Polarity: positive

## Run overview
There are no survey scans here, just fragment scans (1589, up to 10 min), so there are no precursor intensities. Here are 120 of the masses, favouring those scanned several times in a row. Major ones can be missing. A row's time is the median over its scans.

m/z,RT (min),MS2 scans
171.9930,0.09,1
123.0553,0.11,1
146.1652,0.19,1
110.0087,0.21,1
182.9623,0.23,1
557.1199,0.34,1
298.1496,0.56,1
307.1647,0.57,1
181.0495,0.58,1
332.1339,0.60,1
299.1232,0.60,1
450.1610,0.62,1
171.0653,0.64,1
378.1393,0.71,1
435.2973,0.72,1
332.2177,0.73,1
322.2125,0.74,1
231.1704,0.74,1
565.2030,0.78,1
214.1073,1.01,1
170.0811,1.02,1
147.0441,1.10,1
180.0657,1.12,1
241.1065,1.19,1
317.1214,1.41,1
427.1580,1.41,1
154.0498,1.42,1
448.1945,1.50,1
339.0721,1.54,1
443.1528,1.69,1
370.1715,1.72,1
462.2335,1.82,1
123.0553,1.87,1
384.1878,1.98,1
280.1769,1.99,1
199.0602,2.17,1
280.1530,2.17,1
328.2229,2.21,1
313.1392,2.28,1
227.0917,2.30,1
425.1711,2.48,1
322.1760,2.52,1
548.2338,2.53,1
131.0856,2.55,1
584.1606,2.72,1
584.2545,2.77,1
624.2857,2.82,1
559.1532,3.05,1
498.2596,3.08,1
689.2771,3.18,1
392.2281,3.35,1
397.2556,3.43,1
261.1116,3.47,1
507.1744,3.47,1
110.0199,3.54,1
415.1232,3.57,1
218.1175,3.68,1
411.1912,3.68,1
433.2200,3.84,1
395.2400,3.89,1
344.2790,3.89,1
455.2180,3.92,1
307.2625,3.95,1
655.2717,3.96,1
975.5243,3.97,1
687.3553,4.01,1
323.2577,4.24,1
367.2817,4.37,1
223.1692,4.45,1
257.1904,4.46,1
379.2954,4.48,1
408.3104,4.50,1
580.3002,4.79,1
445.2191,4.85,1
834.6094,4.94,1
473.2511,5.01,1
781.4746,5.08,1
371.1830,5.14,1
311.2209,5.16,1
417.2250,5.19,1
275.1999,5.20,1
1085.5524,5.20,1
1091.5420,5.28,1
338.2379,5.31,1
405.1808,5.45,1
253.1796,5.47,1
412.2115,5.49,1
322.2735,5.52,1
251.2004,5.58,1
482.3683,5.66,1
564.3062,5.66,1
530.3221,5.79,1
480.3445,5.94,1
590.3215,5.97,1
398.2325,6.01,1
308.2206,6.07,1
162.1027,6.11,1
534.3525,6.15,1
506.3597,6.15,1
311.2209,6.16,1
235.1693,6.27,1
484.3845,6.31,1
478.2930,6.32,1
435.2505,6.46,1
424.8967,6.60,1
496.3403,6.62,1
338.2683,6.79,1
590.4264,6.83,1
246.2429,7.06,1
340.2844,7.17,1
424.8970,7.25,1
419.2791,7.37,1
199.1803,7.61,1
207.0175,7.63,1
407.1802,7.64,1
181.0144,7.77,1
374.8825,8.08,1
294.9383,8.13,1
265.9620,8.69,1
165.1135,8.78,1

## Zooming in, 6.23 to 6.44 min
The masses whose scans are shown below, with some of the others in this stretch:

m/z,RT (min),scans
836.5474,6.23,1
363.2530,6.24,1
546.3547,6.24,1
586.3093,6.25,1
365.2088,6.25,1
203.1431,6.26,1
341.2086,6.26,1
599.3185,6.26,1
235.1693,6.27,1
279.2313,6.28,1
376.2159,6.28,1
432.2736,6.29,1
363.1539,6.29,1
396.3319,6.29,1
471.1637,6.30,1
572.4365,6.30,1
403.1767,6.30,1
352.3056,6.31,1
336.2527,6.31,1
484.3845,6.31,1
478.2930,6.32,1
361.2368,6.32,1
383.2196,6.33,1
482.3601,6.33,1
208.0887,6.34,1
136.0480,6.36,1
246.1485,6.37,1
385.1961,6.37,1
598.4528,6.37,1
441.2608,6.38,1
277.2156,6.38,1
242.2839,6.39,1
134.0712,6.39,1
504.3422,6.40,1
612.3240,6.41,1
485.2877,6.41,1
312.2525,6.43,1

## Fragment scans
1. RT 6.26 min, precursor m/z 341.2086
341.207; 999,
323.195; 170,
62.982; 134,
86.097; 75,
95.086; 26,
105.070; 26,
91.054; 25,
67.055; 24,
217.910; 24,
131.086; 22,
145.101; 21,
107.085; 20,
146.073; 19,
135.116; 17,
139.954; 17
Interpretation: Tentative composition C17H29N2O5+. A better scan would help confirm this.

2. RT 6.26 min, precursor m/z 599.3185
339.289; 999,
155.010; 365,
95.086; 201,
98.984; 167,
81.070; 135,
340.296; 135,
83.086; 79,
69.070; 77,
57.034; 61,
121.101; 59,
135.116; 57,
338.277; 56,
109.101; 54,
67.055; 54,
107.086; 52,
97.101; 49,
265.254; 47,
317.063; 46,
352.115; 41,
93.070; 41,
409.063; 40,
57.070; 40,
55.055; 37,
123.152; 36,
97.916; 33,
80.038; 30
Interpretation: [M+H]+ of LPI 18:1, C27H51O12P. (p = 0.95).
Peak assignments:
- 57.034 C3H5O+
- 67.055 C5H7+
- 69.070 C5H9+
- 81.070 C6H9+
- 83.086 C6H11+
- 93.070 C7H9+
- 95.086 C7H11+
- 97.101 C7H13+
- 98.984 H4O4P+
- 107.086 C8H11+
- 109.101 C8H13+
- 121.101 C9H13+
- 135.116 C10H15+
- 155.010 C3H8O5P+
- 265.254 C18H33O+
- 317.063 C9H18O10P+
- 339.289 C21H39O3+

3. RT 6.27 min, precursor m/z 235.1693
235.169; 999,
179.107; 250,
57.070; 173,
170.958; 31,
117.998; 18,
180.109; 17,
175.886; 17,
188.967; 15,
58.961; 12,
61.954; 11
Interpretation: [M+H]+ of C15H22O2; best candidate, uncertain: 3,5-Ditert-butyl-4-hydroxybenzaldehyde, CC(C)(C)c1cc(C=O)cc(C(C)(C)C)c1O. (p = 0.69).
Chance of each structure for C15H22O2 [M+H]+:
- 3,5-Ditert-butyl-4-hydroxybenzaldehyde, CC(C)(C)c1cc(C=O)cc(C(C)(C)C)c1O (69%)
- 3,5-Di-tert-butylsalicylaldehyde, CC(C)(C)c1cc(C=O)c(O)c(C(C)(C)C)c1 (19%)
- 3,5-Di-tert-butylbenzoic acid, CC(C)(C)c1cc(C(=O)O)cc(C(C)(C)C)c1 (3%)
- other (9%)
Peak assignments:
- 57.070 C4H9+
- 179.107 C11H15O2+ (loss of C4H8)
- 235.169 C15H23O2+ (precursor)

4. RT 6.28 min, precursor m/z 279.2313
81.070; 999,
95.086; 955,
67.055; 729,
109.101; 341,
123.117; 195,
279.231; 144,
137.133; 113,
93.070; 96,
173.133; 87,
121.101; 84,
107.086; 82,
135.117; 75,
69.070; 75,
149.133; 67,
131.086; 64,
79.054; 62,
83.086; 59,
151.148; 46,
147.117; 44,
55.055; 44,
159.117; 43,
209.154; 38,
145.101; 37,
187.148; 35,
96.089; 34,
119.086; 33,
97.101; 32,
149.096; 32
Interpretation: The ion is C18H31O2+. (p = 1.00). Class: Fatty Acyls.
Peak assignments:
- 55.055 C4H7+
- 67.055 C5H7+
- 69.070 C5H9+
- 79.054 C6H7+
- 81.070 C6H9+
- 83.086 C6H11+
- 93.070 C7H9+
- 95.086 C7H11+
- 107.086 C8H11+
- 109.101 C8H13+
- 121.101 C9H13+
- 123.117 C9H15+
- 131.086 C10H11+
- 135.117 C10H15+
- 137.133 C10H17+
- 147.117 C11H15+
- 149.133 C11H17+
- 151.148 C11H19+
- 279.231 C18H31O2+ (precursor)

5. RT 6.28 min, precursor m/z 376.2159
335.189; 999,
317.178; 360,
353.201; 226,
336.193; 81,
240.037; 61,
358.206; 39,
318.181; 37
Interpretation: Candidate ion formulas, none certain: C20H31N3O2P+ 0.10.

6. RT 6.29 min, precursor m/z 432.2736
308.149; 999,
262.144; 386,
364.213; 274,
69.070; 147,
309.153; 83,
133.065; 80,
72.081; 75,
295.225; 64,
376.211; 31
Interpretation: C25H38NO5+; most likely C25H37NO5 as [M+H]+. No structure assigned. (p = 0.71).
Peak assignments:
- 69.070 C5H9+
- 72.081 C4H10N+
- 133.065 C9H9O+
- 262.144 C15H20NO3+
- 295.225 C18H31O3+
- 308.149 C16H22NO5+
- 364.213 C20H30NO5+ (loss of C5H8)

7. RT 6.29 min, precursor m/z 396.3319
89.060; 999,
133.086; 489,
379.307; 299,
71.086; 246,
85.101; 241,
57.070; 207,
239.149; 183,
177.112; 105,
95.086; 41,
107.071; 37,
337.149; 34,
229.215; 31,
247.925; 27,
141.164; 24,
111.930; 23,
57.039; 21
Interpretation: Tentatively 2-[2-[2-[2-(2-decoxyethoxy)ethoxy]ethoxy]ethoxy]ethanol, CCCCCCCCCCOCCOCCOCCOCCOCCO or a related isomer (C20H42O6, [M+NH4]+). (p = 0.52). Class: Organooxygen compounds.
Peak assignments:
- 57.070 C4H9+
- 71.086 C5H11+
- 85.101 C6H13+
- 89.060 C4H9O2+
- 95.086 C7H11+
- 133.086 C6H13O3+
- 177.112 C8H17O4+
- 239.149 C10H23O6+
- 379.307 C20H43O6+ (loss of NH3)

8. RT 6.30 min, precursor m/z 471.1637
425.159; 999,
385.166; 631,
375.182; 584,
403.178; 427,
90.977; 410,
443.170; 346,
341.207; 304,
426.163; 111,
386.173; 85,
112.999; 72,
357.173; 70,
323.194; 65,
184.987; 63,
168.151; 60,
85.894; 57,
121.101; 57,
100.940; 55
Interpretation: Mass differences fit CO to 443.170, CH2O2 to 425.159. Low-mass fragments fit 121.101 C9H13+.

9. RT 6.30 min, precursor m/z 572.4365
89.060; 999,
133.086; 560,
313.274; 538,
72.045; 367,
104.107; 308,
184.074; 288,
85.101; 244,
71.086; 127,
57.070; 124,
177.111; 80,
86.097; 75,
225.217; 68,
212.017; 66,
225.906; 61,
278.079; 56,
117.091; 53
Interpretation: Tentative composition C28H62NO10+. (p = 0.75).
Peak assignments:
- 57.070 C4H9+
- 71.086 C5H11+
- 85.101 C6H13+
- 89.060 C4H9O2+
- 117.091 C6H13O2+
- 133.086 C6H13O3+
- 177.111 C8H17O4+
- 313.274 C19H37O3+

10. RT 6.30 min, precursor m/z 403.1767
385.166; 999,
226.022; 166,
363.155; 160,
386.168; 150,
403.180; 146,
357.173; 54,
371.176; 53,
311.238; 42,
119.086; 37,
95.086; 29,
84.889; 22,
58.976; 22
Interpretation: Reads as iron adduct ion (FeC18H35O6+). (p = 0.53)

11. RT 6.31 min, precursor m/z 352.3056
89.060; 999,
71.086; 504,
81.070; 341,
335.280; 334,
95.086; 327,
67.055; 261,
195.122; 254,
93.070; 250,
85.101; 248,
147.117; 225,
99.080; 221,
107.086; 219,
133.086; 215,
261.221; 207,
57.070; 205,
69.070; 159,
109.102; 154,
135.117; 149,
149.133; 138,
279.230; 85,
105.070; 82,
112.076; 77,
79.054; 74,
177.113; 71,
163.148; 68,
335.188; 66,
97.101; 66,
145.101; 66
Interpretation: C18H42NO5+; most likely C18H38O5 as [M+NH4]+. No structure assigned. (p = 0.96). Class: Organooxygen compounds.
Chance of each structure for C18H38O5 [M+NH4]+:
- 2-[2-[2-(2-decoxyethoxy)ethoxy]ethoxy]ethanol, CCCCCCCCCCOCCOCCOCCOCCO (35%)
- other (65%)
Peak assignments:
- 57.070 C4H9+
- 67.055 C5H7+
- 69.070 C5H9+
- 71.086 C5H11+
- 79.054 C6H7+
- 81.070 C6H9+
- 85.101 C6H13+
- 93.070 C7H9+
- 95.086 C7H11+
- 97.101 C7H13+
- 99.080 C6H11O+
- 105.070 C8H9+
- 107.086 C8H11+
- 109.102 C8H13+
- 135.117 C10H15+
- 145.101 C11H13+
- 147.117 C11H15+
- 149.133 C11H17+
- 163.148 C12H19+
- 195.122 C8H19O5+
- 335.280 C18H39O5+ (loss of NH3)

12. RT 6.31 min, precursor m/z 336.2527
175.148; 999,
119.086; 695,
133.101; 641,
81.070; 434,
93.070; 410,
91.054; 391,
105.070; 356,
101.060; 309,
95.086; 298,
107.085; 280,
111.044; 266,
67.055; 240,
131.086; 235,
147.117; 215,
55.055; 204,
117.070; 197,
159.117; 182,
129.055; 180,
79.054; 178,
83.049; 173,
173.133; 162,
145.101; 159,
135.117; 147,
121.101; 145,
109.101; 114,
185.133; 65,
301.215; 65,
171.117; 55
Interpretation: C20H34NO3+; most likely C20H30O3 as [M+NH4]+. No structure assigned. (p = 0.74).
Peak assignments:
- 55.055 C4H7+
- 67.055 C5H7+
- 79.054 C6H7+
- 81.070 C6H9+
- 83.049 C5H7O+
- 91.054 C7H7+
- 93.070 C7H9+
- 95.086 C7H11+
- 101.060 C5H9O2+
- 105.070 C8H9+
- 107.085 C8H11+
- 109.101 C8H13+
- 111.044 C6H7O2+
- 117.070 C9H9+
- 119.086 C9H11+
- 121.101 C9H13+
- 129.055 C6H9O3+
- 131.086 C10H11+
- 133.101 C10H13+
- 135.117 C10H15+
- 145.101 C11H13+
- 147.117 C11H15+
- 159.117 C12H15+
- 171.117 C13H15+
- 173.133 C13H17+
- 175.148 C13H19+
- 301.215 C20H29O2+ (loss of H2O + NH3)

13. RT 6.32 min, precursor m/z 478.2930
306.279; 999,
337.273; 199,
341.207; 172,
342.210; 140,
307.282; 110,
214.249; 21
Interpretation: Tentatively GP-NAE 18:2, CCCCCC=CCC=CCCCCCCCC(=O)NCCOP(=O)(O)OCC(O)CO or a related isomer (C23H44NO7P, [M+H]+). (p = 0.62). Class: Glycerophospholipids.
Peak assignments:
- 306.279 C20H36NO+
- 337.273 C21H37O3+

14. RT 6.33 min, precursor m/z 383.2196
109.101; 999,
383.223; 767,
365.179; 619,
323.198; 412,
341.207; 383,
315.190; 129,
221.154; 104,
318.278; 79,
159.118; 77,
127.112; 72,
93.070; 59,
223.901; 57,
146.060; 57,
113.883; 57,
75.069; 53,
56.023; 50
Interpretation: Mass differences fit C2H4O2 to 323.198. Low-mass fragments fit 127.112 C8H15O+, 109.101 C8H13+, 93.070 C7H9+.

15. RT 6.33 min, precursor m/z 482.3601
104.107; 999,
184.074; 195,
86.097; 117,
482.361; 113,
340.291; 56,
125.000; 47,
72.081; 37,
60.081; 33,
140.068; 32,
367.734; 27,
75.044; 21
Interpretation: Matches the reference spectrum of LPC O-16:0: C24H52NO6P, ion [M+H]+. Belongs to ether lysophosphatidylcholine.
Peak assignments:
- 60.081 C3H10N+
- 75.044 C3H7O2+
- 86.097 C5H12N+
- 104.107 C5H14NO+
- 125.000 C2H6O4P+
- 184.074 C5H15NO4P+
- 482.361 C24H53NO6P+ (precursor)

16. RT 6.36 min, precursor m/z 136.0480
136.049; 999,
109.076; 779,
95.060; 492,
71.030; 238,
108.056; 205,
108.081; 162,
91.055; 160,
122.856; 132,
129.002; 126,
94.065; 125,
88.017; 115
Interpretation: Tentative composition C4H7N3NaO+. Another ion of the same compound would help confirm this.

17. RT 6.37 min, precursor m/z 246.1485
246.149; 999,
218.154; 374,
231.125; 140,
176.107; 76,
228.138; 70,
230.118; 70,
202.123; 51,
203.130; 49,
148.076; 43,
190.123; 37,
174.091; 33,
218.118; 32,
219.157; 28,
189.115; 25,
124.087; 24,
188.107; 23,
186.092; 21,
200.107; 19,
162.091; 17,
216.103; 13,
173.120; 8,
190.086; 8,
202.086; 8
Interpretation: Tentative composition C15H20NO2+. (p = 0.86).
Peak assignments:
- 148.076 C9H10NO+ (loss of C6H10O)
- 162.091 C10H12NO+ (loss of C5H8O)
- 174.091 C11H12NO+ (loss of C4H8O)
- 176.107 C11H14NO+ (loss of C4H6O)
- 186.092 C12H12NO+ (loss of C3H8O)
- 188.107 C12H14NO+ (loss of C3H6O)
- 190.123 C12H16NO+ (loss of C3H4O)
- 200.107 C13H14NO+ (loss of C2H6O)
- 202.123 C13H16NO+ (loss of C2H4O)
- 203.130 C13H17NO+•
- 218.118 C13H16NO2+ (loss of C2H4)
- 218.154 C14H20NO+ (loss of CO)
- 228.138 C15H18NO+ (loss of H2O)
- 230.118 C14H16NO2+ (loss of CH4)
- 231.125 C14H17NO2+•
- 246.149 C15H20NO2+ (precursor)

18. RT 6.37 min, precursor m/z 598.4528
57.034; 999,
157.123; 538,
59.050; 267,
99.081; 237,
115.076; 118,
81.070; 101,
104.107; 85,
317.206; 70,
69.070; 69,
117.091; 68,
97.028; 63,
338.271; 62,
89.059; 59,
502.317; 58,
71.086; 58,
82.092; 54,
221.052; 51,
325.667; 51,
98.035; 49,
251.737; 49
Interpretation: C30H64NO10+; most likely C30H60O10 as [M+NH4]+. No structure assigned. (p = 0.92). Class: Organooxygen compounds.
Chance of each structure for C30H60O10 [M+NH4]+:
- C=CCOCC(C)OCC(C)OCC(C)OCC(C)OCC(C)OCC(C)OCC(C)OCC(C)OCC(C)O (in silico) (18%)
- C=CCOC(C)COC(C)COC(C)COC(C)COC(C)COC(C)COC(C)COC(C)COC(C)CO (in silico) (5%)
- other (77%)
Peak assignments:
- 57.034 C3H5O+
- 59.050 C3H7O+
- 69.070 C5H9+
- 71.086 C5H11+
- 81.070 C6H9+
- 89.059 C4H9O2+
- 97.028 C5H5O2+
- 99.081 C6H11O+
- 115.076 C6H11O2+
- 117.091 C6H13O2+
- 157.123 C9H17O2+

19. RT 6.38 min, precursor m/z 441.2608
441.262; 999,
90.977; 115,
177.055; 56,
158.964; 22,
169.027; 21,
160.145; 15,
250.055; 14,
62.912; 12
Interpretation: Tentative composition C20H42O8P+. A better scan would help confirm this.

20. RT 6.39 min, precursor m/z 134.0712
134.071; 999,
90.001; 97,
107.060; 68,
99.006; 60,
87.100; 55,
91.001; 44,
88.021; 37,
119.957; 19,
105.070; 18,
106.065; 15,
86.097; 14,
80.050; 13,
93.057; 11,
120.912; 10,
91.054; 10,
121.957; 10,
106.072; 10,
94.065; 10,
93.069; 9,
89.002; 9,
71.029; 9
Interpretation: C7H8N3+; most likely C7H7N3 as [M+H]+. No structure assigned.

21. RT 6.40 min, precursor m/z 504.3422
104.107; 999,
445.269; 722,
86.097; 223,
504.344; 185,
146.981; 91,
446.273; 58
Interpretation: Appears at about the same time as scan 15, and the two masses fit one molecule, C24H52NO6P, as [M+H]+ there and [M+Na]+ here. A weak lead: LPC O-16:0, C24H52NO6P, [M+Na]+. (p = 0.64).
Peak assignments:
- 86.097 C5H12N+
- 104.107 C5H14NO+
- 146.981 C2H5NaO4P+
- 445.269 C21H43NaO6P+ (loss of C3H9N)
- 504.344 C24H52NNaO6P+ (precursor)

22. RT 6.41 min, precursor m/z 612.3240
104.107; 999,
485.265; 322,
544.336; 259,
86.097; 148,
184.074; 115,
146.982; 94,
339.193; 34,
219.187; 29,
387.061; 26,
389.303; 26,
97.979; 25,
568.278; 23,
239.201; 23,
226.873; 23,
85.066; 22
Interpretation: Low-mass fragments fit 104.107 C5H14NO+, 86.097 C5H12N+. Possible markers: 104.107 (choline).

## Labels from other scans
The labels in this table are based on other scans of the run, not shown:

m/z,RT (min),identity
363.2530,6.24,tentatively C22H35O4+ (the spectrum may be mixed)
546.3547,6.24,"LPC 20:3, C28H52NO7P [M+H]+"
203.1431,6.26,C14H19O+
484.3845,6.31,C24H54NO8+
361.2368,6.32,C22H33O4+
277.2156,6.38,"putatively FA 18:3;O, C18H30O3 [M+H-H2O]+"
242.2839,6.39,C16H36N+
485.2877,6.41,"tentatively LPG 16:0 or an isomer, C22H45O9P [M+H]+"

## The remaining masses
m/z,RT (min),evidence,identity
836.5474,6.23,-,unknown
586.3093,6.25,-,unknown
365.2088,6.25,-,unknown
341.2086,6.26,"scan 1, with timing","tentatively C17H29N2O5+, though it may just be [M+Na]+ of the molecule that gives 336.2527 (C20H30O3)"
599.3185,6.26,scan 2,"LPI 18:1, C27H51O12P [M+H]+"
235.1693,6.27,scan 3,"tentatively 3,5-Ditert-butyl-4-hydroxybenzaldehyde, C15H22O2 [M+H]+, usually a lab contaminant"
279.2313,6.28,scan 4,C18H31O2+
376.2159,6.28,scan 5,unknown
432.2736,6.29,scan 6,probably C25H37NO5 [M+H]+
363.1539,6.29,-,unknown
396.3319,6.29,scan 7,"tentatively 2-[2-[2-[2-(2-decoxyethoxy)ethoxy]ethoxy]ethoxy]ethanol or an isomer, C20H42O6 [M+NH4]+, usually a lab contaminant"
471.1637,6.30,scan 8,unknown
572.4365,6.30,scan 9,tentatively C28H62NO10+
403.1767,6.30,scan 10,probably an iron adduct ion
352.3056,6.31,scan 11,probably C18H38O5 [M+NH4]+
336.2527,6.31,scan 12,probably C20H30O3 [M+NH4]+
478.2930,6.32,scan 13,"tentatively GP-NAE 18:2 or an isomer, C23H44NO7P [M+H]+"
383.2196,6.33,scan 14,unknown
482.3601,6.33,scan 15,"putatively LPC O-16:0, C24H52NO6P [M+H]+"
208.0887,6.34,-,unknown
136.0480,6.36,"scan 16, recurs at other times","tentatively C4H7N3NaO+ (perhaps background, or a peak's tail)"
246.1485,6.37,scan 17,tentatively C15H20NO2+
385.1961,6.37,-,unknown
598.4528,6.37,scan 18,probably C30H60O10 [M+NH4]+
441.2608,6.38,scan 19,tentatively C20H42O8P+
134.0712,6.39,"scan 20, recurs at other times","probably C7H7N3 [M+H]+ (perhaps background, or a peak's tail)"
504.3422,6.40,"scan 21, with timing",probably [M+Na]+ of the molecule that gives 482.3601 (putatively LPC O-16:0)
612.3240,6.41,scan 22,unknown
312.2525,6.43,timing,probably [M+NH4]+ of the molecule that gives 277.2156 (putatively FA 18:3;O)

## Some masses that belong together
- At 6.33 min, 2 masses probably come from one molecule, putatively LPC O-16:0 (C24H52NO6P): 482.3601 [M+H]+ and 504.3422 [M+Na]+.
- At 6.38 min, 2 masses probably come from one molecule, putatively FA 18:3;O (C18H30O3): 277.2156 [M+H-H2O]+ and 312.2525 [M+NH4]+.